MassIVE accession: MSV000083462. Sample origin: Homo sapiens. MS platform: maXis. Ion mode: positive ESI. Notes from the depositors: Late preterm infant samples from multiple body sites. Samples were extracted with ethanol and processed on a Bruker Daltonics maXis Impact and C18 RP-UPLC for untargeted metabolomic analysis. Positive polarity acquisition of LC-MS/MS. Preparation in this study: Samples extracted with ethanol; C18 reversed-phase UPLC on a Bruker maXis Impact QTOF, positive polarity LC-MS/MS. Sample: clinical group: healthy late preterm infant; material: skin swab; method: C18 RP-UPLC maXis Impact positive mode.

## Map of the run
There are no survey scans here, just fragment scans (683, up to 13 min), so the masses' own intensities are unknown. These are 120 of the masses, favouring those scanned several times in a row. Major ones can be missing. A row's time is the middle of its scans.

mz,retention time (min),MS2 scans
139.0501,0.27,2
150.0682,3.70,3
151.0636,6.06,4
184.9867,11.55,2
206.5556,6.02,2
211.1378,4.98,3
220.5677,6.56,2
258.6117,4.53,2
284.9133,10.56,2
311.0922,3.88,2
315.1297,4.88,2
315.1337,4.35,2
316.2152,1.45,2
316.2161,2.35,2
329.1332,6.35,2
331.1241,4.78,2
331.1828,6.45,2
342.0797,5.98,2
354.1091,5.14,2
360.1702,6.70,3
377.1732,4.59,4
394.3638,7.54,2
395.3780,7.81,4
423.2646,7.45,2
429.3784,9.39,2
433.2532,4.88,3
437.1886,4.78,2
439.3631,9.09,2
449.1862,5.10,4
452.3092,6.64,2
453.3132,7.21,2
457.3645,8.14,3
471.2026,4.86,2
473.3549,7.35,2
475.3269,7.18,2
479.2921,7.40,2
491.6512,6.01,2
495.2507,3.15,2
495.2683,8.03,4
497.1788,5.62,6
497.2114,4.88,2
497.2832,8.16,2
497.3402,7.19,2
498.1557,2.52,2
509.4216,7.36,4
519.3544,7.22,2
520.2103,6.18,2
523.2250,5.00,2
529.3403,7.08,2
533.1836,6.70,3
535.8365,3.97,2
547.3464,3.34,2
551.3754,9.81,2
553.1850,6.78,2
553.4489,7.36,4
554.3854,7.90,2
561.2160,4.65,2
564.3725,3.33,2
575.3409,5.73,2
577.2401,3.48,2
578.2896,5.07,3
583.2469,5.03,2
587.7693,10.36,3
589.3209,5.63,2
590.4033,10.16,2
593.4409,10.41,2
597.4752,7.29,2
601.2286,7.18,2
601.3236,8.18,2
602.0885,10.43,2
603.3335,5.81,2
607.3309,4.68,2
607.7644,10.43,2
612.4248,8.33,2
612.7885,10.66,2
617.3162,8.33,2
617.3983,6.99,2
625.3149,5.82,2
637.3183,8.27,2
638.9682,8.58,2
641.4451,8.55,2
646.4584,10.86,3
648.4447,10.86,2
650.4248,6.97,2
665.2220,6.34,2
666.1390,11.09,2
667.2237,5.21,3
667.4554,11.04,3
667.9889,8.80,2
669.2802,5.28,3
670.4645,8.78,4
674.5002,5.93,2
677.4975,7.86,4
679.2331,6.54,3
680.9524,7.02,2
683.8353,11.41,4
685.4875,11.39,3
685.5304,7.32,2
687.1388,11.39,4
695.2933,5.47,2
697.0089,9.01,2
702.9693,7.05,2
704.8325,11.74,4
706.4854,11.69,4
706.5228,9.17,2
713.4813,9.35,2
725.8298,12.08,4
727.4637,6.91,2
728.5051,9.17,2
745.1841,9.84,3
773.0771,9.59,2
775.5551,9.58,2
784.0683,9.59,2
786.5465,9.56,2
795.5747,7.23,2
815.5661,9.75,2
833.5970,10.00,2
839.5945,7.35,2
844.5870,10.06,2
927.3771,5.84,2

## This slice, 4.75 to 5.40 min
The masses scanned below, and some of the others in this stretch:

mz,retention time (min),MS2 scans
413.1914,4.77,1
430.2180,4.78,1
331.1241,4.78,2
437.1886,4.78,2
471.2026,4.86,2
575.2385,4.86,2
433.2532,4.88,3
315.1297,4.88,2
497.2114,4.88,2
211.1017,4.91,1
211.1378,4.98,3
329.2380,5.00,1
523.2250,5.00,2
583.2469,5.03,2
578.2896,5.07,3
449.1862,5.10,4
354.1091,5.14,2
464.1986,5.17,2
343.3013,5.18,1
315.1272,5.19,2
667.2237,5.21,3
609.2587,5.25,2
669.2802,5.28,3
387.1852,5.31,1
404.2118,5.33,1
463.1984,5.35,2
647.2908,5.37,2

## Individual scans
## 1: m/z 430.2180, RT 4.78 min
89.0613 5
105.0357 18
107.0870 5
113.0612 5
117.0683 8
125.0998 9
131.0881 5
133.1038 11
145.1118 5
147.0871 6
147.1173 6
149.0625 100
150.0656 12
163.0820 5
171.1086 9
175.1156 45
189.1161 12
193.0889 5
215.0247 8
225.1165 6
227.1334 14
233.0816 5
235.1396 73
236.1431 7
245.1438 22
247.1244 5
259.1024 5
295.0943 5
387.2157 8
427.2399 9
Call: Low-mass fragments fit 107.0870 C8H11+, 89.0613 C4H9O2+. Formula candidates: C23H32N3O3S+, score 0.11.

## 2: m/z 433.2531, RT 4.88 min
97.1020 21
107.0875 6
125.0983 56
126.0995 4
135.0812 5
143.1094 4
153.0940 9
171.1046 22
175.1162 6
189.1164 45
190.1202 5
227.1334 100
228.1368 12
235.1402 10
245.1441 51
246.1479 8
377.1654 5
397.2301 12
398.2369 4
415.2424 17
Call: Neutral losses: H2O to 415.2424, 2 H2O to 397.2301. Low-mass fragments fit 107.0875 C8H11+, 97.1020 C7H13+.

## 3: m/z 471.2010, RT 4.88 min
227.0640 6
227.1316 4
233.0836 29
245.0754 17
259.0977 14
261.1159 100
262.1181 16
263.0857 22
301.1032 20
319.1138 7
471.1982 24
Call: Ion formula probably C24H32NaO8+. A better scan would help confirm this. Some main peaks are unassigned, so the spectrum may be mixed.

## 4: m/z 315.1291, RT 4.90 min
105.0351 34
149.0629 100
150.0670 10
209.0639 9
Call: Formula candidates: C16H19N4OS+, score 0.13.

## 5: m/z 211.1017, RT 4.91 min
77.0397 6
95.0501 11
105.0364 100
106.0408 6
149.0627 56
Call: Formula candidates: C8H19O4S+, score 0.23.

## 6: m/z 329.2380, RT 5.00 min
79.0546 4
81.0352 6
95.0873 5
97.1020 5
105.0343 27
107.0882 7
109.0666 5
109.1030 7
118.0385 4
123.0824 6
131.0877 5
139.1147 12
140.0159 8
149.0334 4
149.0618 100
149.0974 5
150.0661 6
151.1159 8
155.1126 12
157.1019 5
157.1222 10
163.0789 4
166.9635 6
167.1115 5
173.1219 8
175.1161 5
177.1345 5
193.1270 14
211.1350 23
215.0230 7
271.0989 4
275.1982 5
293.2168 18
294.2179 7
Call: Neutral losses: 2 H2O to 293.2168. Low-mass fragments fit 123.0824 C8H11O+, 109.1030 C8H13+, 109.0666 C7H9O+, 81.0352 C5H5O+.

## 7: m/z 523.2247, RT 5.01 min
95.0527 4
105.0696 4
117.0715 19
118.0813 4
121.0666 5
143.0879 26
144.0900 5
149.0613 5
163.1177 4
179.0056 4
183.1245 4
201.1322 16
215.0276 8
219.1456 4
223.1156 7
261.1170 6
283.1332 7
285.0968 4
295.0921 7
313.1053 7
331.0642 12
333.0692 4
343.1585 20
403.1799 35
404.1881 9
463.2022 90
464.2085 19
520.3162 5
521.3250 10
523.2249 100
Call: Neutral losses: C2H4O2 to 463.2022, C6H12O6 to 343.1585.

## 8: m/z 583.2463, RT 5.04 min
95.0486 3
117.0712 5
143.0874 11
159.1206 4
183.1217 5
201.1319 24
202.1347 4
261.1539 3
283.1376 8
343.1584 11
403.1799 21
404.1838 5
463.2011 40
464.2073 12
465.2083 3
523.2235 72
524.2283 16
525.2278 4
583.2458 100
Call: Neutral losses: C2H4O2 to 523.2235, C6H12O6 to 403.1799. Formula candidates: C26H39N4O9S+, score 0.30.

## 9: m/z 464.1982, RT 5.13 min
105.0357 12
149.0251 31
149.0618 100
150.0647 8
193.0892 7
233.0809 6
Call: Likely formula C23H26O9 ([M+NH4]+, ion C23H30NO9+). Class: Benzene and substituted derivatives.
Ranked candidates for C23H26O9 [M+NH4]+: O=C(OCCOCCOC(=O)c1ccccc1C(=O)OCCOCCO)c1ccccc1 (in silico) 23% | none of these 77%
Peak formulas, by exact mass: 233.0809: C13H13O4+ | 149.0618: C9H9O2+ | 149.0251: C8H5O3+

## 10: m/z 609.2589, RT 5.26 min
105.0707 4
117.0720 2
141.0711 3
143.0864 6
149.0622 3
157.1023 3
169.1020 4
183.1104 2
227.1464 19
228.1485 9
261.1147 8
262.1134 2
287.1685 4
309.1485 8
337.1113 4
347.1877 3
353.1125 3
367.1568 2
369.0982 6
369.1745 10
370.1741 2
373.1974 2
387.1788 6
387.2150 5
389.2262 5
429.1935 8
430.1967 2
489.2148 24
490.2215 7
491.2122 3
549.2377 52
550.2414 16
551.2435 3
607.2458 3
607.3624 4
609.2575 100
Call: Likely formula C28H42O13 ([M+Na]+, ion C28H42NaO13+). A better scan would help confirm this.
Peak formulas, by exact mass: 609.2575: C28H42NaO13+ (precursor) | 389.2262: C21H34NaO5+ | 369.1745: C15H29O10+ | 369.0982: C11H22NaO12+ | 353.1125: C13H21O11+ | 261.1147: C15H17O4+ | 169.1020: C13H13+ | 157.1023: C12H13+ | 143.0864: C11H11+ | 141.0711: C11H9+ | 105.0707: C8H9+

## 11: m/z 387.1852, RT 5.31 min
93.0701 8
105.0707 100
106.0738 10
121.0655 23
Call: Tentatively Cc1ccc(C2OC3COC(c4ccc(C)cc4)OC3C(C(O)CO)O2)cc1 (C22H26O6, [M+H]+).
Ranked candidates for C22H26O6 [M+H]+: Cc1ccc(C2OC3COC(c4ccc(C)cc4)OC3C(C(O)CO)O2)cc1 51% | Cc1ccc(C2OCC(C3OC(c4ccc(C)cc4)OC3C(O)CO)O2)cc1 5% | Cc1ccc(C2OCC(C(O)C(O)C3COC(c4ccc(C)cc4)O3)O2)cc1 4% | none of these 40%
Peak formulas, by exact mass: 121.0655: C8H9O+ | 105.0707: C8H9+ | 93.0701: C7H9+

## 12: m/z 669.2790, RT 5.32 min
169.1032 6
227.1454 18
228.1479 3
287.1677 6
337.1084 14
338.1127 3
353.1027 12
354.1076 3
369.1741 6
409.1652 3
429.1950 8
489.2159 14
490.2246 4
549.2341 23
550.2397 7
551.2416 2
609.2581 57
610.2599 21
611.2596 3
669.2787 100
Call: Ion formula probably C30H46NaO15+. A better scan would help confirm this.
Peak formulas, by exact mass: 669.2787: C30H46NaO15+ (precursor) | 429.1950: C17H33O12+ | 409.1652: C15H30NaO11+ | 369.1741: C15H29O10+ | 287.1677: C18H23O3+ | 227.1454: C16H19O+ | 169.1032: C13H13+

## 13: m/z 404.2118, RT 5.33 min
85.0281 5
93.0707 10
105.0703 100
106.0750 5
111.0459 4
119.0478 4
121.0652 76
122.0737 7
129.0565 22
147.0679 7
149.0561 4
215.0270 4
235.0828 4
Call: Appears at about the same time as scan 11, and the two masses fit one molecule, C22H26O6, as [M+H]+ there and [M+NH4]+ here. So this ion is probably C22H30NO6+.
Ranked candidates for C22H26O6 [M+NH4]+: Cc1ccc(C2OC3COC(c4ccc(C)cc4)OC3C(C(O)CO)O2)cc1 47% | Cc1ccc(C2OCC(C(O)C(O)C3COC(c4ccc(C)cc4)O3)O2)cc1 9% | Cc1ccccc1C1OC2COC(c3ccccc3C)OC2C(C(O)CO)O1 4% | Cc1ccc(C2OCC(C3OC(c4ccc(C)cc4)OC3C(O)CO)O2)cc1 3% | none of these 37%
Peak formulas, by exact mass: 129.0565: C6H9O3+ | 121.0652: C8H9O+ | 119.0478: C8H7O+ | 111.0459: C6H7O2+ | 105.0703: C8H9+ | 93.0707: C7H9+ | 85.0281: C4H5O2+

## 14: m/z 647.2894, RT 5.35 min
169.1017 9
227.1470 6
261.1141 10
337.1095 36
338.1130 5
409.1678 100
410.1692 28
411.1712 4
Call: Ion formula probably C30H47O15+. Another ion of the same compound would help confirm this.
Peak formulas, by exact mass: 409.1678: C17H29O11+ | 337.1095: C20H17O5+ | 261.1141: C15H17O4+ | 169.1017: C13H13+

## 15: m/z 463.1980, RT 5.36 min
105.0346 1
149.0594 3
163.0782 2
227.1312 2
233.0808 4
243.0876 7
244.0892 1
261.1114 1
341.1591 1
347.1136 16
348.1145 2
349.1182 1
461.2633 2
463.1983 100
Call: Likely formula C22H32O9 ([M+Na]+, ion C22H32NaO9+). A better scan would help confirm this.
Peak formulas, by exact mass: 463.1983: C22H32NaO9+ (precursor) | 347.1136: C16H20NaO7+ | 243.0876: C11H15O6+ | 105.0346: C7H5O+

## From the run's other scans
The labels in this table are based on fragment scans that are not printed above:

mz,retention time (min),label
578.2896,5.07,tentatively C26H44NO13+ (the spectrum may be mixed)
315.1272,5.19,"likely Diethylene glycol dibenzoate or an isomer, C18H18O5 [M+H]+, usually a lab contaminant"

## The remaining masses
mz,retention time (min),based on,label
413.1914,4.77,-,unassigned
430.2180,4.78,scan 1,unassigned
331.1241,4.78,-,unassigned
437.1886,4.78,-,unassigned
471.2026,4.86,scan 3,tentatively C24H32NaO8+ (the spectrum may be mixed)
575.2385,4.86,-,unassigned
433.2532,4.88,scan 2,unassigned
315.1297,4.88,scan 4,unassigned
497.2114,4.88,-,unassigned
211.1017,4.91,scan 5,unassigned
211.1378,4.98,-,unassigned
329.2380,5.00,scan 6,unassigned
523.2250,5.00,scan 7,unassigned
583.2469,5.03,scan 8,unassigned
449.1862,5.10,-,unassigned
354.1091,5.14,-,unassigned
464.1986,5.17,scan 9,probably C23H26O9 [M+NH4]+
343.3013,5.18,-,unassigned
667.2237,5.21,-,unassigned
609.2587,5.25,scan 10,probably C28H42O13 [M+Na]+
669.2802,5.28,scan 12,tentatively C30H46NaO15+
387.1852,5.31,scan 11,"tentatively Cc1ccc(C2OC3COC(c4ccc(C)cc4)OC3C(C(O)CO)O2)cc1, C22H26O6 [M+H]+"
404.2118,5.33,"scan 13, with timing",probably [M+NH4]+ of the molecule that gives 387.1852 (C22H26O6)
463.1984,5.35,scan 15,probably C22H32O9 [M+Na]+
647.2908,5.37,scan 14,tentatively C30H47O15+

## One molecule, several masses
- At 5.31 min, 2 masses probably come from one molecule, tentatively Cc1ccc(C2OC3COC(c4ccc(C)cc4)OC3C(C(O)CO)O2)cc1 (C22H26O6): 387.1852 [M+H]+ and 404.2118 [M+NH4]+.